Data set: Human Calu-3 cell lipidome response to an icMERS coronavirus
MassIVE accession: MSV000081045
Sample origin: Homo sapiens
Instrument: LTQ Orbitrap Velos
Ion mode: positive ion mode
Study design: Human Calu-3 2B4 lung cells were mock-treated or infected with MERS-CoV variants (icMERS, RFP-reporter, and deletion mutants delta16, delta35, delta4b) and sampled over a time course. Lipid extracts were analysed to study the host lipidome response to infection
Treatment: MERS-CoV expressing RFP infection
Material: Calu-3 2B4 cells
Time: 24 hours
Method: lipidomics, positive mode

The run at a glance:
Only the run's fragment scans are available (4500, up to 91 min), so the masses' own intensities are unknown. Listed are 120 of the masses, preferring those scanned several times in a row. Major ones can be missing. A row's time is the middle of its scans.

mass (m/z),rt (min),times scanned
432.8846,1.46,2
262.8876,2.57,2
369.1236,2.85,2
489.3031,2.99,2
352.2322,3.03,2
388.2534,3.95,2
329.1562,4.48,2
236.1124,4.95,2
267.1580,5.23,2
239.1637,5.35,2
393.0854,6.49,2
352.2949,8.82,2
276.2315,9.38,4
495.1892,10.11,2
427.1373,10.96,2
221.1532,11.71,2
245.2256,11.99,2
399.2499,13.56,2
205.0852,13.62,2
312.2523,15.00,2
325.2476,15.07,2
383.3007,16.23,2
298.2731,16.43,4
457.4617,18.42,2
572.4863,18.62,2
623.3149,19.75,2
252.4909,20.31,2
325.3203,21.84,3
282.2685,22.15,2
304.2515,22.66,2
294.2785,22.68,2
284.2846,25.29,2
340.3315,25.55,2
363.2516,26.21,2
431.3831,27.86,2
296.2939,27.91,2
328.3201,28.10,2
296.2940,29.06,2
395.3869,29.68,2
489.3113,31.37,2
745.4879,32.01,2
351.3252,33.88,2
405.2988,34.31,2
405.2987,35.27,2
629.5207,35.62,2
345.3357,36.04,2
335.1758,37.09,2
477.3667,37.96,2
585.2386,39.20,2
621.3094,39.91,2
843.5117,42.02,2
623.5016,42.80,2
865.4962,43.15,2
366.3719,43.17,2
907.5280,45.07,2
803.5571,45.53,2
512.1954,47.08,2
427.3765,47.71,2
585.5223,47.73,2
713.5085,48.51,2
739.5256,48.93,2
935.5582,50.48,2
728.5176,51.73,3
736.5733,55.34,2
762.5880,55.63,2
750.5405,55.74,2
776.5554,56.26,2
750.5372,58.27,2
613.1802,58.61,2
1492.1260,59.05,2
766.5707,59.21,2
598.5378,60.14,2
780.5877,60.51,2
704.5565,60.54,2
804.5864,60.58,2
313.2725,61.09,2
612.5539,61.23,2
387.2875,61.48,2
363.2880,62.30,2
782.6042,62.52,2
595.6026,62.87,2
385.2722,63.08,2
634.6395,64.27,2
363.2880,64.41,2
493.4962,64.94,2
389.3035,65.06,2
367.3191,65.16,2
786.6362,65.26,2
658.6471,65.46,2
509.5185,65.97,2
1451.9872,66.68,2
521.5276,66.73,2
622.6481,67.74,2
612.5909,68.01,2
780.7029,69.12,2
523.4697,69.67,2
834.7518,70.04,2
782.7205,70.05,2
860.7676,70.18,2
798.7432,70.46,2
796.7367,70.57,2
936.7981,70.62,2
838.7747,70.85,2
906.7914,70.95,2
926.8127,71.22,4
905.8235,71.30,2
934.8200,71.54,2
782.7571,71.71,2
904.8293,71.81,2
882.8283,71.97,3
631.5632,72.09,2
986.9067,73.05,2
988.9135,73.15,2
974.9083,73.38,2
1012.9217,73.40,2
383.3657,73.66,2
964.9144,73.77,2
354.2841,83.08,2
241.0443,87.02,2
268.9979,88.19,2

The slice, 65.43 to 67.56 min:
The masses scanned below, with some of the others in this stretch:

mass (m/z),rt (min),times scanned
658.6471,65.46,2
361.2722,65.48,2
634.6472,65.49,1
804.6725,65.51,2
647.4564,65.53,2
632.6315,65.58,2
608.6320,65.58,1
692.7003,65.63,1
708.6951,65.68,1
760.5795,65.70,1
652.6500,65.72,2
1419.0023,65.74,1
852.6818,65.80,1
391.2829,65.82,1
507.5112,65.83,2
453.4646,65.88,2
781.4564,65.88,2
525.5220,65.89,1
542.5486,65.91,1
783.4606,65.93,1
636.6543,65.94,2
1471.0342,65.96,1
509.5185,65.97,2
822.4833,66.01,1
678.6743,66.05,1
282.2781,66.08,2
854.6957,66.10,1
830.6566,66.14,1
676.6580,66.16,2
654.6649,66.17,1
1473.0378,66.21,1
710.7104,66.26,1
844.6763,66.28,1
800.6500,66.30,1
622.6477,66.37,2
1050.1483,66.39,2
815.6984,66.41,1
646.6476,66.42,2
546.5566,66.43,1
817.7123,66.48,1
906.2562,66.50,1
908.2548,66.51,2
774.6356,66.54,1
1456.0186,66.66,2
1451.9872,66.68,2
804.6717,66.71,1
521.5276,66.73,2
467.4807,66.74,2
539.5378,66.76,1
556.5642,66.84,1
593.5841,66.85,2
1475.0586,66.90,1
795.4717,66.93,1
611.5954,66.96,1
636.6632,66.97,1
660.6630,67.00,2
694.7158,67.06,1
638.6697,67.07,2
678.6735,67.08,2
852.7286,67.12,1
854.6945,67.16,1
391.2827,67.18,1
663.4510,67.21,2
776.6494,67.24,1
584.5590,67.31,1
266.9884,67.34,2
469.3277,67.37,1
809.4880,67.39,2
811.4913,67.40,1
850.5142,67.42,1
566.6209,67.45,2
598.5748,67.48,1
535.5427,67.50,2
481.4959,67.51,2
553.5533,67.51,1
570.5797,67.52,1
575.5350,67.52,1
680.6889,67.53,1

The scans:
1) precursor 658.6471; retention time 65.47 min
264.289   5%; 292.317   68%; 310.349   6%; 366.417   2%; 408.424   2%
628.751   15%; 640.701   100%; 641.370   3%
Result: Ion formula C44H84NO2+; adduct and structure open. A better scan would help confirm this. Much of the strong signal is not assigned to this ion.

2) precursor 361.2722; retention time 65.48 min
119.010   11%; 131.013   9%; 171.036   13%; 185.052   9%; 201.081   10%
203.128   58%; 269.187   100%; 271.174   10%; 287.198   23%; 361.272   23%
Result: Ion formula probably C23H37O3+. Much of the strong signal is not assigned to this ion.

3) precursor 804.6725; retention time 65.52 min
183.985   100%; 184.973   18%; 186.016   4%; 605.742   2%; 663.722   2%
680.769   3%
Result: Ion formula probably C46H93NO7P+. The selected precursor is its M+2 isotope peak.

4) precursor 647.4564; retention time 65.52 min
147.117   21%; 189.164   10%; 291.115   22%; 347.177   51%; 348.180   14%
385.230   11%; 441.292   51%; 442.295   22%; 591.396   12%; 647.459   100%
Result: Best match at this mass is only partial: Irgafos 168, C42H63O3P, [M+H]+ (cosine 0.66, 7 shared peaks). Mass differences fit C4H8 to 591.396. By mass alone: 147.117 C11H15+.

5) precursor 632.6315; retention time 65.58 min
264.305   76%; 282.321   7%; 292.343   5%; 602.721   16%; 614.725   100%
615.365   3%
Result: Likely inorganic or metal-containing ion.

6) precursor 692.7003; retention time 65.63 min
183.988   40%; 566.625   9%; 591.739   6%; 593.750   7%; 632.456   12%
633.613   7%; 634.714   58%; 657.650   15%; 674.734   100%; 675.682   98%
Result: Likely inorganic or metal-containing ion.

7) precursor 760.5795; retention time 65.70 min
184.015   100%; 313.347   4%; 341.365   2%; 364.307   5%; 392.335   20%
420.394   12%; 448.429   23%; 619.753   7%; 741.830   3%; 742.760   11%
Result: Tentatively the lipid PC 34:1 (C42H82NO8P, [M+H]+). A better scan would help confirm this.
Assigned peaks:
- m/z 392.335 C21H46NO5+
- m/z 364.307 C19H42NO5+
- m/z 184.015 C7H7NO3P+

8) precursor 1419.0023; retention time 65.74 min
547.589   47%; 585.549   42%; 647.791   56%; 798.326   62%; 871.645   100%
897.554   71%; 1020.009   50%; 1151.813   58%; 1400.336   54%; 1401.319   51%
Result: Ion formula probably C77H146NO17P2+. Much of the strong signal is not assigned to this ion.

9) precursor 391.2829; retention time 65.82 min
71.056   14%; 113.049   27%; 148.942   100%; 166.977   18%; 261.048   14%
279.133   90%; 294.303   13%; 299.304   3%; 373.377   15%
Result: Ion formula probably C24H39O4+. A better scan would help confirm this. Much of the strong signal is not assigned to this ion.

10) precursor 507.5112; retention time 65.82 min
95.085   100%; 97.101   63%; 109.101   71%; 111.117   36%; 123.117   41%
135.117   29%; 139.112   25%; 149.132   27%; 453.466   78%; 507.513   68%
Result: Ion formula probably C34H67O2+.
Assigned peaks:
- m/z 507.513 precursor
- m/z 453.466 C30H61O2+ (C4H6 lost)
- m/z 149.132 C11H17+
- m/z 139.112 C9H15O+
- m/z 135.117 C10H15+
- m/z 123.117 C9H15+
- m/z 111.117 C8H15+
- m/z 109.101 C8H13+
- m/z 97.101 C7H13+
- m/z 95.085 C7H11+

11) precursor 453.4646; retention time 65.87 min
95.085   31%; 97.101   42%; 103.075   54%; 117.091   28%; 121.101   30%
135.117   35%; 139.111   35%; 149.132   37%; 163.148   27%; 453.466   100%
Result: Tentatively methyl nonacosanoate, CCCCCCCCCCCCCCCCCCCCCCCCCCCCC(=O)OC or a related isomer (C30H60O2, [M+H]+).
Assigned peaks:
- m/z 453.466 precursor
- m/z 163.148 C12H19+
- m/z 149.132 C11H17+
- m/z 139.111 C9H15O+
- m/z 135.117 C10H15+
- m/z 121.101 C9H13+
- m/z 117.091 C6H13O2+
- m/z 103.075 C5H11O2+
- m/z 97.101 C7H13+
- m/z 95.085 C7H11+
Structure candidates for C30H60O2 [M+H]+, most likely first:
- methyl nonacosanoate, CCCCCCCCCCCCCCCCCCCCCCCCCCCCC(=O)OC (37%)
- ethyl octacosanoate, CCCCCCCCCCCCCCCCCCCCCCCCCCCC(=O)OCC (6%)
- Octyl docosanoate, CCCCCCCCCCCCCCCCCCCCCC(=O)OCCCCCCCC (4%)
- none of these (53%)

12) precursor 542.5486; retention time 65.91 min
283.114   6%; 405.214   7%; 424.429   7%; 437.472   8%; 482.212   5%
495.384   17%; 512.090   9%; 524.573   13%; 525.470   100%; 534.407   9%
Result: Ion formula probably C34H72NO3+. A better scan would help confirm this. Much of the strong signal is not assigned to this ion.

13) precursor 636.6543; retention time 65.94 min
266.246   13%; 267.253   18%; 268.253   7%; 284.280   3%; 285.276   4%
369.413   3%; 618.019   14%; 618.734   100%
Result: Likely inorganic or metal-containing ion. A better scan would help confirm this.

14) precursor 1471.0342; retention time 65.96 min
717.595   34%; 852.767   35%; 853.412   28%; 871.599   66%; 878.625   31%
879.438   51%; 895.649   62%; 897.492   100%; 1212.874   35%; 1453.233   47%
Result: Ion formula probably C81H150NO17P2+. A better scan would help confirm this. Much of the strong signal is not assigned to this ion.

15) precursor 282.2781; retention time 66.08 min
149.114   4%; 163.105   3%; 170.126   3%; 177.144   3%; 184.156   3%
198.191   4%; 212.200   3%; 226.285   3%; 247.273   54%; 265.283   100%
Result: Ion formula C18H36NO+; adduct and structure open. A better scan would help confirm this. Much of the strong signal is not assigned to this ion.

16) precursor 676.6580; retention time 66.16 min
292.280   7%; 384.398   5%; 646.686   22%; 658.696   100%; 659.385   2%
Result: Ion formula C44H86NO3+; adduct and structure open. A better scan would help confirm this. Much of the strong signal is not assigned to this ion.

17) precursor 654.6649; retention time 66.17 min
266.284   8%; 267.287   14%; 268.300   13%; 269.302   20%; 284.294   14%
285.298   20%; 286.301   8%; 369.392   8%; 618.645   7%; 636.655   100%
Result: Ion formula probably C42H86NO3+. The selected precursor is its M+2 isotope peak.

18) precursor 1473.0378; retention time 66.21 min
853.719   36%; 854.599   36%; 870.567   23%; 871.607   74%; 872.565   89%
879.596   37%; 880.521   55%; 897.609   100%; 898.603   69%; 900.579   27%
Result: Ion formula probably C81H150NO17P2+. The selected precursor is its M+2 isotope peak.

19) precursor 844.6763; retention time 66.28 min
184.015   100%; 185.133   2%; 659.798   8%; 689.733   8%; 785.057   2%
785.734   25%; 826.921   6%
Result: Ion formula probably C48H95NO8P+. A better scan would help confirm this.
Assigned peaks:
- m/z 184.015 C7H7NO3P+

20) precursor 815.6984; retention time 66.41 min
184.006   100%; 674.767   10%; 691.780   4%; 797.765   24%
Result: Ion formula probably C47H96N2O6P+.

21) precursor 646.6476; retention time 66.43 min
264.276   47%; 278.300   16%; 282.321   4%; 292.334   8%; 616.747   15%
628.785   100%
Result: Ion formula C43H84NO2+; adduct and structure open. A better scan would help confirm this. Much of the strong signal is not assigned to this ion.

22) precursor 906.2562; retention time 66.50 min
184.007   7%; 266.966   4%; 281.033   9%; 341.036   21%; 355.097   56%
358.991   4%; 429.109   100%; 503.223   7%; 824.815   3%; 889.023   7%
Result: Likely siloxane background ion. A better scan would help confirm this.

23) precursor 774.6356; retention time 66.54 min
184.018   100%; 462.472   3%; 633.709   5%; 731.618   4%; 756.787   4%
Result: Ion formula probably C44H89NO7P+. A better scan would help confirm this. Much of the strong signal is not assigned to this ion.

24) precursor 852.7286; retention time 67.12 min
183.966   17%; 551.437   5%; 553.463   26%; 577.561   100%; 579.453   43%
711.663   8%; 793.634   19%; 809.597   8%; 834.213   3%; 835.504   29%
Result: Ion formula probably C51H98NO8+. A better scan would help confirm this.

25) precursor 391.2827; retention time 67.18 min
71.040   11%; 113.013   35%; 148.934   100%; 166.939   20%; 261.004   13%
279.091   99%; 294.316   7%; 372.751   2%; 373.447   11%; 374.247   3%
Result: Ion formula probably C24H39O4+. A better scan would help confirm this. Much of the strong signal is not assigned to this ion.

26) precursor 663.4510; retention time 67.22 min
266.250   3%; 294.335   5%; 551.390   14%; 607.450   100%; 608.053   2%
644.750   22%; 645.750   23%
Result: Ion formula C42H64O4P+; adduct and structure open. A better scan would help confirm this. Much of the strong signal is not assigned to this ion.

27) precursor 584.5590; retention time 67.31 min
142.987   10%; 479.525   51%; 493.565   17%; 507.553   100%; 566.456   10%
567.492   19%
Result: Ion formula probably C36H74NO4+. A better scan would help confirm this.

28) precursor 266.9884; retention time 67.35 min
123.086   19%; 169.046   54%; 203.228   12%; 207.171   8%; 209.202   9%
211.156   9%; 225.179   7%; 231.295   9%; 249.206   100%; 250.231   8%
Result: Likely inorganic or metal-containing ion. A better scan would help confirm this.

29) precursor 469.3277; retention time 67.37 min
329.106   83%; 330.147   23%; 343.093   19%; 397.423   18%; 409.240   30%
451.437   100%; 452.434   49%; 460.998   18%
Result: Ion formula C28H46NaO4+; adduct and structure open. A better scan would help confirm this.

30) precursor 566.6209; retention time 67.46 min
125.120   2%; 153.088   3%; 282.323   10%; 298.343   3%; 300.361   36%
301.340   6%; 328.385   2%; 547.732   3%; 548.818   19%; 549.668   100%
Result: Ion formula probably C38H80NO+. A better scan would help confirm this. Much of the strong signal is not assigned to this ion.

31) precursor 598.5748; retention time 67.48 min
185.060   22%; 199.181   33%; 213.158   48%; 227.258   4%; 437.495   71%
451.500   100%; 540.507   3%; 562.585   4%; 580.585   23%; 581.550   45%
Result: Ion formula probably C37H76NO4+.

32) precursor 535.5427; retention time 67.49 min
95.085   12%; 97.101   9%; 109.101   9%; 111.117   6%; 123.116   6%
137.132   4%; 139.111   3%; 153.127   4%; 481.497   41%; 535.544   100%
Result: Likely inorganic or metal-containing ion. A better scan would help confirm this.

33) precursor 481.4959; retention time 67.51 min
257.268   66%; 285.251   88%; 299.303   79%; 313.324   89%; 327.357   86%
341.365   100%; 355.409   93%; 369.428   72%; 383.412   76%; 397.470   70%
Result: Ion formula probably C32H65O2+. A better scan would help confirm this. Much of the strong signal is not assigned to this ion.

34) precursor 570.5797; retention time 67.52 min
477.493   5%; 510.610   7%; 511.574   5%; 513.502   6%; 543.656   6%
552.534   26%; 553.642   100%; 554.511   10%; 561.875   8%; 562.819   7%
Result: Ion formula probably C36H76NO3+. A better scan would help confirm this.

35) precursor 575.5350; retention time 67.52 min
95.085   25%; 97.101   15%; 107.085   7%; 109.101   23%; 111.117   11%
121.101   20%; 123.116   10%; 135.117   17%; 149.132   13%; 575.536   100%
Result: Ion formula probably C36H72NaO3+. This ion alone may not settle the call.
Assigned peaks:
- m/z 575.536 precursor
- m/z 149.132 C11H17+
- m/z 135.117 C10H15+
- m/z 123.116 C9H15+
- m/z 121.101 C9H13+
- m/z 111.117 C8H15+
- m/z 109.101 C8H13+
- m/z 107.085 C8H11+
- m/z 97.101 C7H13+
- m/z 95.085 C7H11+

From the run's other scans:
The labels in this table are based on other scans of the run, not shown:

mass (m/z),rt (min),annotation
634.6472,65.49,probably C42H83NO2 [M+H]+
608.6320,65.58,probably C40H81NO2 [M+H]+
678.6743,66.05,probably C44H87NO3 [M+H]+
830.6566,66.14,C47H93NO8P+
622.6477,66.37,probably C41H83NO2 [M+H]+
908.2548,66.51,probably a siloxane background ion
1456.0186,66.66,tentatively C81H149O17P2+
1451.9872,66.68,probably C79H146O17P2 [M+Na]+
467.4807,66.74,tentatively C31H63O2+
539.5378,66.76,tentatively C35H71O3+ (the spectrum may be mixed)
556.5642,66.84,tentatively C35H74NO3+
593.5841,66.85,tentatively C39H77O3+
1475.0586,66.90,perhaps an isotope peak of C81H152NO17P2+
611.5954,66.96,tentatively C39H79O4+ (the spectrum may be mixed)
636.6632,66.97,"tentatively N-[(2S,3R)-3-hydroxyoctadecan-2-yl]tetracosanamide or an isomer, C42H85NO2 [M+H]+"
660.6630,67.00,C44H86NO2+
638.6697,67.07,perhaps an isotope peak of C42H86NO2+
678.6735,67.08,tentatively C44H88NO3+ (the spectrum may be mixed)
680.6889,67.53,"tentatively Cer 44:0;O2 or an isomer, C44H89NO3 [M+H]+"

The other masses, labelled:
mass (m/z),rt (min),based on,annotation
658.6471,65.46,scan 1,probably C44H84NO2+ (the spectrum may be mixed)
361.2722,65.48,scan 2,tentatively C23H37O3+ (the spectrum may be mixed)
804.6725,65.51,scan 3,perhaps an isotope peak of C46H93NO7P+
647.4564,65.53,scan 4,unlabelled
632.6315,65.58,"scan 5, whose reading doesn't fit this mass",unlabelled
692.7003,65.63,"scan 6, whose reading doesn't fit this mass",unlabelled
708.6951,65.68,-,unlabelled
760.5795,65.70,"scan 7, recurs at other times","tentatively PC 34:1, C42H82NO8P [M+H]+ (perhaps background, or a peak's tail)"
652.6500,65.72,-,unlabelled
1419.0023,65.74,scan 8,tentatively C77H146NO17P2+ (the spectrum may be mixed)
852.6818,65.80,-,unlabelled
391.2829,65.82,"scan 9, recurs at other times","tentatively C24H39O4+ (the spectrum may be mixed) (perhaps background, or a peak's tail)"
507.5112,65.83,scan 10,tentatively C34H67O2+
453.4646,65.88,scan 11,"tentatively methyl nonacosanoate or an isomer, C30H60O2 [M+H]+"
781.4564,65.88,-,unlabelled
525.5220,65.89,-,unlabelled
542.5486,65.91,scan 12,tentatively C34H72NO3+ (the spectrum may be mixed)
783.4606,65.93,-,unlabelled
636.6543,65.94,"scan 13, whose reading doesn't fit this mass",unlabelled
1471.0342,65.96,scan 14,tentatively C81H150NO17P2+ (the spectrum may be mixed)
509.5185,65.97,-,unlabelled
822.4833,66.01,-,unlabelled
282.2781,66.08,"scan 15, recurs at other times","probably C18H36NO+ (the spectrum may be mixed) (perhaps background, or a peak's tail)"
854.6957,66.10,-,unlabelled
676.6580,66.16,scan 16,probably C44H86NO3+ (the spectrum may be mixed)
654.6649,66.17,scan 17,perhaps an isotope peak of C42H86NO3+
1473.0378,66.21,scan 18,perhaps an isotope peak of C81H150NO17P2+
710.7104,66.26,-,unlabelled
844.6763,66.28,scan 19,tentatively C48H95NO8P+
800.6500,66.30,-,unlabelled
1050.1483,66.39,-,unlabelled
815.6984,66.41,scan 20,tentatively C47H96N2O6P+
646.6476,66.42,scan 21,probably C43H84NO2+ (the spectrum may be mixed)
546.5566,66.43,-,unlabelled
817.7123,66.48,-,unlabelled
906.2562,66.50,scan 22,probably a siloxane background ion
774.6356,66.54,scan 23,tentatively C44H89NO7P+ (the spectrum may be mixed)
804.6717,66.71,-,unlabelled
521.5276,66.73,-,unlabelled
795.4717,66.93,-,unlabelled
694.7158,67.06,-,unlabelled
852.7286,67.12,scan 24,tentatively C51H98NO8+
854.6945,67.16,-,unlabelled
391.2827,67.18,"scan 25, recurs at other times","tentatively C24H39O4+ (the spectrum may be mixed) (perhaps background, or a peak's tail)"
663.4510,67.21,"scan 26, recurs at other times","probably C42H64O4P+ (the spectrum may be mixed) (perhaps background, or a peak's tail)"
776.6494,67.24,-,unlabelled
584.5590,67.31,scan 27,tentatively C36H74NO4+
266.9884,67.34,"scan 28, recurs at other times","probably an inorganic or metal-containing ion (perhaps background, or a peak's tail)"
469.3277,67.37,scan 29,probably C28H46NaO4+
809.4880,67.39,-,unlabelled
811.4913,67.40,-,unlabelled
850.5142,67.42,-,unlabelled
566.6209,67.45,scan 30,tentatively C38H80NO+ (the spectrum may be mixed)
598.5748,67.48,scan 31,tentatively C37H76NO4+
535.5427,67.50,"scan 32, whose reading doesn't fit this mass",unlabelled
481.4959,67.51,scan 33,tentatively C32H65O2+ (the spectrum may be mixed)
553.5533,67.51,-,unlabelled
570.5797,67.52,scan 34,tentatively C36H76NO3+
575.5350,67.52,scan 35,tentatively C36H72NaO3+